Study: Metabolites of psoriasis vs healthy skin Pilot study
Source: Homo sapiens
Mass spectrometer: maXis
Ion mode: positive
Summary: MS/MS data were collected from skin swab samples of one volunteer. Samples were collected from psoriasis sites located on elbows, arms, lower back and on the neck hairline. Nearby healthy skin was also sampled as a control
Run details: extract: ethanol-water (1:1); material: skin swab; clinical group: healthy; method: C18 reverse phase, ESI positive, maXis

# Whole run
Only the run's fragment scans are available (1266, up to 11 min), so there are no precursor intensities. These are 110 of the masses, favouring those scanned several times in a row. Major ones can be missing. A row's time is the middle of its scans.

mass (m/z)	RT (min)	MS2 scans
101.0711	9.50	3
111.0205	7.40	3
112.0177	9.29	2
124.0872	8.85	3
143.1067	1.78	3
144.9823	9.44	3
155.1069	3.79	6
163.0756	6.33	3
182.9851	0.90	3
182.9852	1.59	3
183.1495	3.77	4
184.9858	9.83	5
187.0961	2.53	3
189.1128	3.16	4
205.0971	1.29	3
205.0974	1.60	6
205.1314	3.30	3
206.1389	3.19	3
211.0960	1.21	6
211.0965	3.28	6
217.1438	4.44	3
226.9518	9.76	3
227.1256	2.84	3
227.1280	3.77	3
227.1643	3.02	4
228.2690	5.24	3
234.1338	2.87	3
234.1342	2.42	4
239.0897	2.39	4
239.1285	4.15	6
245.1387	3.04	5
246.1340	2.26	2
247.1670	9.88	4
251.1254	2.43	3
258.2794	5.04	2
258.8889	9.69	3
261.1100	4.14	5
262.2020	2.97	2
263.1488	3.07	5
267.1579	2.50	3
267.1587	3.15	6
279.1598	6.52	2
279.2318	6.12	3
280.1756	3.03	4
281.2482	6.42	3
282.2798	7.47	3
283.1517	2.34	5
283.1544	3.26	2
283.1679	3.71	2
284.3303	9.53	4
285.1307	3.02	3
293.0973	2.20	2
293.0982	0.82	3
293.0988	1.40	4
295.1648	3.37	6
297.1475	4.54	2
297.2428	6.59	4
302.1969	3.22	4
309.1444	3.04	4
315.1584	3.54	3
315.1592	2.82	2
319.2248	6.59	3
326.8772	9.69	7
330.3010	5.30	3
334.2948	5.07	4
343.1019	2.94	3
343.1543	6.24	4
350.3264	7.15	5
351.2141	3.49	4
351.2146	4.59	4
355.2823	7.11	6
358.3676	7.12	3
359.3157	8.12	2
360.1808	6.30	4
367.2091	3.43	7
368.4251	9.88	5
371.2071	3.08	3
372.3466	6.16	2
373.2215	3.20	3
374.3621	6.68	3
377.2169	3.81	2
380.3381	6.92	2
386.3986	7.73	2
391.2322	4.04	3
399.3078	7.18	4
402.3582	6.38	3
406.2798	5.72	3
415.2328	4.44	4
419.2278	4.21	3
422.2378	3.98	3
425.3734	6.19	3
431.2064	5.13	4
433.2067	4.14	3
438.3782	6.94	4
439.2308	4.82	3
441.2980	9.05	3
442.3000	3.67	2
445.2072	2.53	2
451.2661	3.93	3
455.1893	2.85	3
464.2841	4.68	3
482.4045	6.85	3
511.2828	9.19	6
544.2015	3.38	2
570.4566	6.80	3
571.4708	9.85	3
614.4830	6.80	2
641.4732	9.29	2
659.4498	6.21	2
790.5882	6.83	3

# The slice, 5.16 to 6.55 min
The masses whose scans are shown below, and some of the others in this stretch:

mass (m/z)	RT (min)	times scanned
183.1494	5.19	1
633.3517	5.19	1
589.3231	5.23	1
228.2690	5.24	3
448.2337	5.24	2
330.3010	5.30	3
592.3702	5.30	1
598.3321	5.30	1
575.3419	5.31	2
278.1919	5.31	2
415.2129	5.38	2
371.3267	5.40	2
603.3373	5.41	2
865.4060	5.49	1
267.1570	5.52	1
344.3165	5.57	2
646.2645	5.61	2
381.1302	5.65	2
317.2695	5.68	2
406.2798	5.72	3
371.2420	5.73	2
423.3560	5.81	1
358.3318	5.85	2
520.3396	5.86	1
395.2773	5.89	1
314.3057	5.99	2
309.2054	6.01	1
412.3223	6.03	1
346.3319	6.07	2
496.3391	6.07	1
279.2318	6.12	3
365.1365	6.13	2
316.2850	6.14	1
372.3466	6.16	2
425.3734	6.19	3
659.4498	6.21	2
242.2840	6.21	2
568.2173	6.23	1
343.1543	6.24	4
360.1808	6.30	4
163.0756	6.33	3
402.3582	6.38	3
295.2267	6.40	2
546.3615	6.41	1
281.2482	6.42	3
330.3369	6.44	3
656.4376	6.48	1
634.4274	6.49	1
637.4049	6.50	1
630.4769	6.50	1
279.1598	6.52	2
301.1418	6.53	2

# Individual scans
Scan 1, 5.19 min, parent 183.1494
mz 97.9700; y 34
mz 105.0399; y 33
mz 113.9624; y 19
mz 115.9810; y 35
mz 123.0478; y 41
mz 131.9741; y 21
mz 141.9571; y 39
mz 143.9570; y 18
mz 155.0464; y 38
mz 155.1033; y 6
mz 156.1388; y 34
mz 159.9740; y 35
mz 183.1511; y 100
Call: Losses from the precursor: HCN to 156.1388. Fragments with one fitting formula: 156.1388 C9H18NO+.

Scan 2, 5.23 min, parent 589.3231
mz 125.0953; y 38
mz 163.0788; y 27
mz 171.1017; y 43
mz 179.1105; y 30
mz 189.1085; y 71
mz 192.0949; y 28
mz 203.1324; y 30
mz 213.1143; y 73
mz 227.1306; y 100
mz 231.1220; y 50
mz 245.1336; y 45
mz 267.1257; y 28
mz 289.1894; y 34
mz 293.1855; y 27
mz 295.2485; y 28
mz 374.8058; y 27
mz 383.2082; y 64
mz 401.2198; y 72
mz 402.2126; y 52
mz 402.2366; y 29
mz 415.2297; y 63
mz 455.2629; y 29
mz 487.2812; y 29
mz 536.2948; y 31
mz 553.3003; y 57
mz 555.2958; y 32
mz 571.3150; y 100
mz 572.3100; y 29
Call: Composition C29H49O12+; not identified further. A better scan would help confirm this. Much of the strong signal is not assigned to this ion.

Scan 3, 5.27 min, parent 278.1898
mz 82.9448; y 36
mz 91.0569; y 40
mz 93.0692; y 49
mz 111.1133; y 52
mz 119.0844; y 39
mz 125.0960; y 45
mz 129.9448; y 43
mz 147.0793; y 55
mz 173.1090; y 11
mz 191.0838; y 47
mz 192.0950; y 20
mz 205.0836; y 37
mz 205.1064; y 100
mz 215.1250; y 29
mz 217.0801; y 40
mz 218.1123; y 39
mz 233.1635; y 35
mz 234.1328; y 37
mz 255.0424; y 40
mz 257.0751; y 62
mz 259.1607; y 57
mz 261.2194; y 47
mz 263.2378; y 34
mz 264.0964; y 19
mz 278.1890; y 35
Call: Fragments with one fitting formula: 93.0692 C7H9+.

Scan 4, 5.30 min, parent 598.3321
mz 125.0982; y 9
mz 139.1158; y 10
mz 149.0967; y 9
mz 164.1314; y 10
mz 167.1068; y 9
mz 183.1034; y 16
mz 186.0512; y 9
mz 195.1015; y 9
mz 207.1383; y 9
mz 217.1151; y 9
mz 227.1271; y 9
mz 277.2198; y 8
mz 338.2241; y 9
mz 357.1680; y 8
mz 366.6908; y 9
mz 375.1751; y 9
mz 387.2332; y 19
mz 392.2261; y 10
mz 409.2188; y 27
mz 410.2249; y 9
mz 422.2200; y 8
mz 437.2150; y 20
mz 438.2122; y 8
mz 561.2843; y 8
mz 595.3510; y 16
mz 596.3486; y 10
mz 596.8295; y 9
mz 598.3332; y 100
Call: Tentative composition C33H48N3O5S+.
Peak assignments:
  149.0967 = C10H13O+
  164.1314 = C10H16N2+•
  167.1068 = C10H15O2+
  183.1034 = C13H13N+•
  186.0512 = C6H8N3O4+
  195.1015 = C11H15O3+
  207.1383 = C13H19O2+
  227.1271 = C12H19O4+
  277.2198 = C15H33O2S+
  375.1751 = C20H27N2O3S+
  387.2332 = C27H31O2+
  392.2261 = C22H34NO3S+
  409.2188 = C26H33O2S+
  422.2200 = C25H30N2O4+•
  437.2150 = C27H33O3S+
  598.3332 = C33H48N3O5S+ (precursor)

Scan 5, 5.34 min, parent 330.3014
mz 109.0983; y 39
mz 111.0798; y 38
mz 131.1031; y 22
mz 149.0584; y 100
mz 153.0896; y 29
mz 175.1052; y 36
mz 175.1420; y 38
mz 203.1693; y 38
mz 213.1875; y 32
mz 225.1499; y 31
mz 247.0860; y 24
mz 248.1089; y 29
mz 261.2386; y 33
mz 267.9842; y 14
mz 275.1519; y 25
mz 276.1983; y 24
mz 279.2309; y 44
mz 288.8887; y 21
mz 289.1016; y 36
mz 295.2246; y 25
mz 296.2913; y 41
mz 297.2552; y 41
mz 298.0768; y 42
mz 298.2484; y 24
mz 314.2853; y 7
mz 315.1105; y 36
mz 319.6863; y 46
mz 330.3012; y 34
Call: Composition C19H40NO3+; not identified further. A better scan would help confirm this. Much of the strong signal is not assigned to this ion.

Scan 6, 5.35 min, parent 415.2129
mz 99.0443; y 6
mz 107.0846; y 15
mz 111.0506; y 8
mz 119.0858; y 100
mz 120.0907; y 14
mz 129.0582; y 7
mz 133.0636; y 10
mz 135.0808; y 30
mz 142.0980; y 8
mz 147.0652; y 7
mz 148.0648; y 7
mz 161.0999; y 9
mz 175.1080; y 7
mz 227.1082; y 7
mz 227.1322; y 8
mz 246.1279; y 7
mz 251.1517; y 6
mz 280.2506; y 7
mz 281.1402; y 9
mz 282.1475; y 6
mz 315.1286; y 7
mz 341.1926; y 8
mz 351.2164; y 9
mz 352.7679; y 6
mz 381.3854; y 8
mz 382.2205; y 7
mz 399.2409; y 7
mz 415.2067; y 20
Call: Tentative composition C24H31O6+.
Peak assignments:
  99.0443 = C5H7O2+
  107.0846 = C8H11+
  119.0858 = C9H11+
  135.0808 = C9H11O+
  147.0652 = C6H11O4+
  415.2067 = C24H31O6+ (precursor)

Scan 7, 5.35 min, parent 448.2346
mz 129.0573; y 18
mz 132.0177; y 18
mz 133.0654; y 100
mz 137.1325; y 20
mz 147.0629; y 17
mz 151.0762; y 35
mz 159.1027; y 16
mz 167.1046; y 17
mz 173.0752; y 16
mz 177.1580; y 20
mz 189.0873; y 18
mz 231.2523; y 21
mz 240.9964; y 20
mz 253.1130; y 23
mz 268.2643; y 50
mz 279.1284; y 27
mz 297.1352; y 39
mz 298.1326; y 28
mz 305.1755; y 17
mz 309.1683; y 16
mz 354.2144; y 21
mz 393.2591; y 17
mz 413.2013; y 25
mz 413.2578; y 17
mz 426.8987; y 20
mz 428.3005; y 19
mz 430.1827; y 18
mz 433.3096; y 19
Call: Fragments with one fitting formula: 137.1325 C10H17+.

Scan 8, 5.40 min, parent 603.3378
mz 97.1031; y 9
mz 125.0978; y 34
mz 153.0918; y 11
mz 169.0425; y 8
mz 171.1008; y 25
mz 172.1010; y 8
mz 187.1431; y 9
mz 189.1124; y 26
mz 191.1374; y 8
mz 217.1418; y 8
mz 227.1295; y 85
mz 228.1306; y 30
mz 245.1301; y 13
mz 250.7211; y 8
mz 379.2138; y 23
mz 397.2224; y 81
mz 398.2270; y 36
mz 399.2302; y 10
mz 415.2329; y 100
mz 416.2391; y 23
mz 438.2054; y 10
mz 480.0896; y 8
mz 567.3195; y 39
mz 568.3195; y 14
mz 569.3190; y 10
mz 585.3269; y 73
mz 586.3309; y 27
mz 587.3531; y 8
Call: Composition C30H51O12+; not identified further. Another ion of the same compound would help confirm this.

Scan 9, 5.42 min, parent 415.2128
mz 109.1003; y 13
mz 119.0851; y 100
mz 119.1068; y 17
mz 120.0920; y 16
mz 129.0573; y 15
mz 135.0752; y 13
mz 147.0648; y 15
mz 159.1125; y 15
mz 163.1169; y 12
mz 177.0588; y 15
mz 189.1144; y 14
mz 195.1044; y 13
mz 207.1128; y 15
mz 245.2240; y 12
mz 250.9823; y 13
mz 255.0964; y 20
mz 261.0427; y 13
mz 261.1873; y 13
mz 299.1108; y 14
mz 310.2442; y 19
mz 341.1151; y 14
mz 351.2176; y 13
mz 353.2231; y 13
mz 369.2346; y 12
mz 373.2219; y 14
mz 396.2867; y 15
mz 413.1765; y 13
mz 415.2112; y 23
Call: Composition C24H31O6+; not identified further. A better scan would help confirm this. Much of the strong signal is not assigned to this ion.

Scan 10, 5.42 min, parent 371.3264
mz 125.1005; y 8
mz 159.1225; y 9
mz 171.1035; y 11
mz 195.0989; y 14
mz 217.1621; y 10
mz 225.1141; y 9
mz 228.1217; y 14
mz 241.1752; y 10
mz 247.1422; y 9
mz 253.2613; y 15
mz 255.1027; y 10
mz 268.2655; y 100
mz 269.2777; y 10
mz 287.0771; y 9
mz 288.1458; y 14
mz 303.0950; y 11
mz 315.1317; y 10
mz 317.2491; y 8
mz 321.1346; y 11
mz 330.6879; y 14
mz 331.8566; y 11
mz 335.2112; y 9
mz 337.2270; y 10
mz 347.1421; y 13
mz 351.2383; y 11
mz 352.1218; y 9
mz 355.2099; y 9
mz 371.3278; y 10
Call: Tentative composition C21H43N2O3+. A better scan would help confirm this.

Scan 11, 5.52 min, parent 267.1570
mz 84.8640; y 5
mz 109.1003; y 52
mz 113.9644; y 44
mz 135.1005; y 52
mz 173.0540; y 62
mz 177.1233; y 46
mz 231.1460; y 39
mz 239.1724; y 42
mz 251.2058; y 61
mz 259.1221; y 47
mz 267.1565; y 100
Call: Tentative composition C13H24NaO4+.

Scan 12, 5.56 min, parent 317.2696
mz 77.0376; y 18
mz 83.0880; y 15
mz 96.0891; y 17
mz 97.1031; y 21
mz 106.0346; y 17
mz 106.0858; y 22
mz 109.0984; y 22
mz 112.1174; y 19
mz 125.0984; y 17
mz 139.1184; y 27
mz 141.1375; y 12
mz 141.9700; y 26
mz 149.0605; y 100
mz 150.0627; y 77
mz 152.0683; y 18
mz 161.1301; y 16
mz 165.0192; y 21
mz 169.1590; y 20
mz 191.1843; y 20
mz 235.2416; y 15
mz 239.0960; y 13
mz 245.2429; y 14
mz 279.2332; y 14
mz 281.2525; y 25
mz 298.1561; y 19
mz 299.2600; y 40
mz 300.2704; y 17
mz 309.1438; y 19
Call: Tentative composition C18H37O4+. Much of the strong signal is not assigned to this ion.

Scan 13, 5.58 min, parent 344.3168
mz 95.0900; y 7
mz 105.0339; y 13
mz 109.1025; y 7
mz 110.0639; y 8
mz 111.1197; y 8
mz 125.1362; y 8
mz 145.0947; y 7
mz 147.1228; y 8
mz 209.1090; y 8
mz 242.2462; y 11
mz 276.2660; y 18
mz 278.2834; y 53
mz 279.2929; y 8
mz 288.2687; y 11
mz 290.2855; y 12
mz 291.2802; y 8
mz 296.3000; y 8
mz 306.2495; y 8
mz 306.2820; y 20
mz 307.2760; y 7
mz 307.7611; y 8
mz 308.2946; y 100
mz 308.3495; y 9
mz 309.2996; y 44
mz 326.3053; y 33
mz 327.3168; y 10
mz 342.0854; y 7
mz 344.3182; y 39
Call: Composition C20H42NO3+; not identified further.
Peak assignments:
  278.2834 = C19H36N+
  308.2946 = C20H38NO+
  326.3053 = C20H40NO2+
  344.3182 = C20H42NO3+ (precursor)

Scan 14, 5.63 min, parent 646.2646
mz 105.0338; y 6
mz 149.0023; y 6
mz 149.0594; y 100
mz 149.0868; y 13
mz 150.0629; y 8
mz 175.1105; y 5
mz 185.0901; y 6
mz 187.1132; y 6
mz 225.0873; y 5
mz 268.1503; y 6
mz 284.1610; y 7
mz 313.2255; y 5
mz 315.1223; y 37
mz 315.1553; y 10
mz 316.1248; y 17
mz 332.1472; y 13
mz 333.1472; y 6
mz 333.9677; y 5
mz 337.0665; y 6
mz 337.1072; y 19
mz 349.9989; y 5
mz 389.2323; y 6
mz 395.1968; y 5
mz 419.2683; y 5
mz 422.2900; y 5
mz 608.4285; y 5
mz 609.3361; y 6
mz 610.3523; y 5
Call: Tentative composition C36H40NO10+. Another ion of the same compound would help confirm this.
Peak assignments:
  105.0338 = C7H5O+
  149.0594 = C9H9O2+
  315.1223 = C18H19O5+
  332.1472 = C15H24O8+•
  333.1472 = C22H21O3+
  337.1072 = C20H17O5+
  389.2323 = C23H33O5+

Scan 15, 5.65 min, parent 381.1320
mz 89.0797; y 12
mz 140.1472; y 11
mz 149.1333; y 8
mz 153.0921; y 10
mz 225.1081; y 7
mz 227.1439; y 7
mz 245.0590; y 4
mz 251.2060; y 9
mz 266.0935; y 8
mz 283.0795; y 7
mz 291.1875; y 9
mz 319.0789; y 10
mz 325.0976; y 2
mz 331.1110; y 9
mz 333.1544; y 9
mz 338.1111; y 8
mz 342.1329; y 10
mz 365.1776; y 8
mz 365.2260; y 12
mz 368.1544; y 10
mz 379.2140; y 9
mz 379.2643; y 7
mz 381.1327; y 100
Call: Tentative composition C20H22NaO6+. Another ion of the same compound would help confirm this.

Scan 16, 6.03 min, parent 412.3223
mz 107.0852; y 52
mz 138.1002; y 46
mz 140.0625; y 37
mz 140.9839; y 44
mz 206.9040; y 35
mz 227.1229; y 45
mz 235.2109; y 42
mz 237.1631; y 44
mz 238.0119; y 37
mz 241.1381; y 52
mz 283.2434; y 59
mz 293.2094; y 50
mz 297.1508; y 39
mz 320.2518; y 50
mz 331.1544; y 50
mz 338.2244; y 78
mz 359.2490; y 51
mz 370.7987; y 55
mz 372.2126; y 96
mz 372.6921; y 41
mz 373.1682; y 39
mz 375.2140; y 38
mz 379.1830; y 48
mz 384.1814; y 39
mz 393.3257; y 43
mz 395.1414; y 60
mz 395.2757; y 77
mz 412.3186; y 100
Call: Tentative composition C27H42NO2+. Much of the strong signal is not assigned to this ion.

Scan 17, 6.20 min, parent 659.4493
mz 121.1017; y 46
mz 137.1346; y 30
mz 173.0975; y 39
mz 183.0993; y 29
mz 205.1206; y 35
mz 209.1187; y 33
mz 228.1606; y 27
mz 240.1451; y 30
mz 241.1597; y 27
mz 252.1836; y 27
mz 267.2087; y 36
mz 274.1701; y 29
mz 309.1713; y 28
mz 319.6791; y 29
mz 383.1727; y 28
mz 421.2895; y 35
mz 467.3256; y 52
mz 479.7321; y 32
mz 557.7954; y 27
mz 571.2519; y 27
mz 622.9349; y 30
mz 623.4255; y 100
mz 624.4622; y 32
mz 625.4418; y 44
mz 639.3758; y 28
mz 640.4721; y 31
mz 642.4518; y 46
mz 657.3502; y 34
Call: Losses from the precursor: 2 H2O to 623.4255. Fragments with one fitting formula: 121.1017 C9H13+.

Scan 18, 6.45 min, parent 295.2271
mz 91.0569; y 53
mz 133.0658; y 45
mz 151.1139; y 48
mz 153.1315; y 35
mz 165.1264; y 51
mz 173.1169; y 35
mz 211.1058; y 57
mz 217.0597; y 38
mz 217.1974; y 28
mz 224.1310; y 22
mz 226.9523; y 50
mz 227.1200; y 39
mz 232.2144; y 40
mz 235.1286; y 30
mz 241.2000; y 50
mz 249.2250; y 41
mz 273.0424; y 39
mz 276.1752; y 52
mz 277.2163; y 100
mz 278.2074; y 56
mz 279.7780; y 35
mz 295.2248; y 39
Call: Ion C18H31O3+, likely [M+H]+ of C18H30O3; structure open. Much of the strong signal is not assigned to this ion.

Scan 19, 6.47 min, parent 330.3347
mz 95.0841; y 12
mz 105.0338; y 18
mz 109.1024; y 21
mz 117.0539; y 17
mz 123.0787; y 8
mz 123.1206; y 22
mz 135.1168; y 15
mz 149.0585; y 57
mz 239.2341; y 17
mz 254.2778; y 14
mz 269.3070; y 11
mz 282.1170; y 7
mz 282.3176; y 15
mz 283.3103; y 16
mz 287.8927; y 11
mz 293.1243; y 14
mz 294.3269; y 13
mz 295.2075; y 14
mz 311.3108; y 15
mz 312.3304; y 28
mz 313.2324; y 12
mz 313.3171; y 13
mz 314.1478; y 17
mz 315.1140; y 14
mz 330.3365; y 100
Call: Fragments with one fitting formula: 117.0539 C5H9O3+.

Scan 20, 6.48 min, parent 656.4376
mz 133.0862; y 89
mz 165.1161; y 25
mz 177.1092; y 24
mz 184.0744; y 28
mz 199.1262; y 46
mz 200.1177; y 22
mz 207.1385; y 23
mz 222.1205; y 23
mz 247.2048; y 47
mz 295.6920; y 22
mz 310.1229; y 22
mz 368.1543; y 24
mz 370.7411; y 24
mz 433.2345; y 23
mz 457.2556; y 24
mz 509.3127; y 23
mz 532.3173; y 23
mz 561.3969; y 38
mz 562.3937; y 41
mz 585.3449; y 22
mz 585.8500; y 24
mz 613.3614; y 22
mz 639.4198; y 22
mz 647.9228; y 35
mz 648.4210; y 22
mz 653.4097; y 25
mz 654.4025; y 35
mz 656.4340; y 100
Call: Fragments with one fitting formula: 133.0862 C6H13O3+. Commonly read as 133.0862 (polyethylene glycol unit), though other structures fit.

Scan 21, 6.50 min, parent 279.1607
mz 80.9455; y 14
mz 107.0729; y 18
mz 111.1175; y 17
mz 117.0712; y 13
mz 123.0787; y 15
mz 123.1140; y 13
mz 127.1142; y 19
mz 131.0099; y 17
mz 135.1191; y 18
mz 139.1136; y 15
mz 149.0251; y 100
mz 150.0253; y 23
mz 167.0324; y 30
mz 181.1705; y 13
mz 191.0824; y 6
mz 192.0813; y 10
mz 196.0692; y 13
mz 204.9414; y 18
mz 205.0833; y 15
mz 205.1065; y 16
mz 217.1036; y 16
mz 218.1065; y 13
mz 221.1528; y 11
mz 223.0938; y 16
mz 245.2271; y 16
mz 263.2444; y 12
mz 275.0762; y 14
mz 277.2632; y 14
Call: Composition C16H23O4+; not identified further. A better scan would help confirm this. Much of the strong signal is not assigned to this ion.

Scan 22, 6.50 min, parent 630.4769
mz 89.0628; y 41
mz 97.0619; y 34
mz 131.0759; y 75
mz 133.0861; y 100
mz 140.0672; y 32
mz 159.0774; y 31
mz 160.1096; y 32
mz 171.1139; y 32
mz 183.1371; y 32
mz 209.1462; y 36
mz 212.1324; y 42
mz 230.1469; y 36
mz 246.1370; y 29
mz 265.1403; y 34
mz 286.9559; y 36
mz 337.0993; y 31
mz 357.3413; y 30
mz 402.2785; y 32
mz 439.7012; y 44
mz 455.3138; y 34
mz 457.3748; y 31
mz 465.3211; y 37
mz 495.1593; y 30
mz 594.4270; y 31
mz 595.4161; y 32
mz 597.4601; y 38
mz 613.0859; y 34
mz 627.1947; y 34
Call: Tentative composition C31H68NO11+. This spectrum alone may not be enough to confirm it. Much of the strong signal is not assigned to this ion.

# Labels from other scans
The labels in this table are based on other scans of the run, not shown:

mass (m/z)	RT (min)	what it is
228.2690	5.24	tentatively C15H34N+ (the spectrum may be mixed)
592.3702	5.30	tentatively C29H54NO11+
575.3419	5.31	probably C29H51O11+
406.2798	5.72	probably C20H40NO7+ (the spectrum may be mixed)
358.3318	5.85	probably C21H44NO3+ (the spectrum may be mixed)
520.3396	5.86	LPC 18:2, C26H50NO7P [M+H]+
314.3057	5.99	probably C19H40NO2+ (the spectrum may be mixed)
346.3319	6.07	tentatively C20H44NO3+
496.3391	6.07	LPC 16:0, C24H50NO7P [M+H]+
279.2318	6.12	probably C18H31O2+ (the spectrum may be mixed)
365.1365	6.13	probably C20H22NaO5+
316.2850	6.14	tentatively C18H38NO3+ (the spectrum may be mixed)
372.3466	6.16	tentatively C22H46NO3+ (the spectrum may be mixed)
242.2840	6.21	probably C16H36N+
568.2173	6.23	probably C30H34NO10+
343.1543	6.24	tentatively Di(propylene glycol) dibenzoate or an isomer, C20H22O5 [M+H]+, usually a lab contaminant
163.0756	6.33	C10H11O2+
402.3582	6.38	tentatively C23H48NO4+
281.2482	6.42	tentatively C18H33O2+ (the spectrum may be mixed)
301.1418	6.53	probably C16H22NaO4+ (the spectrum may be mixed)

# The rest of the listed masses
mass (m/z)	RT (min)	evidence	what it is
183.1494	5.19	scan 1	no label
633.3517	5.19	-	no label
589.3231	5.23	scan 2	probably C29H49O12+ (the spectrum may be mixed)
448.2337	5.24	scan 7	no label
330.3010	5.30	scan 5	probably C19H40NO3+ (the spectrum may be mixed)
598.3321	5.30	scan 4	tentatively C33H48N3O5S+
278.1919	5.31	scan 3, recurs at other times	no label (perhaps background, or a peak's tail)
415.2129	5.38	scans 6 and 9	tentatively C24H31O6+
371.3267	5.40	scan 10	tentatively C21H43N2O3+
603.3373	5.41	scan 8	probably C30H51O12+
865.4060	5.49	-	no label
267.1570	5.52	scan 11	tentatively C13H24NaO4+
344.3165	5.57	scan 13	C20H42NO3+
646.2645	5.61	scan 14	tentatively C36H40NO10+
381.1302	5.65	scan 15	tentatively C20H22NaO6+
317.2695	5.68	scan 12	tentatively C18H37O4+ (the spectrum may be mixed)
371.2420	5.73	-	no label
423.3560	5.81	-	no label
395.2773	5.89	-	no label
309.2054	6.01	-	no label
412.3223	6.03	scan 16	tentatively C27H42NO2+ (the spectrum may be mixed)
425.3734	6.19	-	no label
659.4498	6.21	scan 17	no label
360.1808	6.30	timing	probably [M+NH4]+ of the molecule that gives 343.1543 (tentatively Di(propylene glycol) dibenzoate or an isomer), usually a lab contaminant
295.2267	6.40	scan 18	probably C18H30O3 [M+H]+ (the spectrum may be mixed)
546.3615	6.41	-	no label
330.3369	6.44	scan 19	no label
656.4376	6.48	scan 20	no label
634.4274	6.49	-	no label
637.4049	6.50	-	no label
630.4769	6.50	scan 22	tentatively C31H68NO11+ (the spectrum may be mixed)
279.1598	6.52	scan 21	probably C16H23O4+ (the spectrum may be mixed)

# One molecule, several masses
- At 6.24 min, 2 masses probably come from one molecule, tentatively Di(propylene glycol) dibenzoate or an isomer (C20H22O5), usually a lab contaminant: 343.1543 [M+H]+ and 360.1808 [M+NH4]+.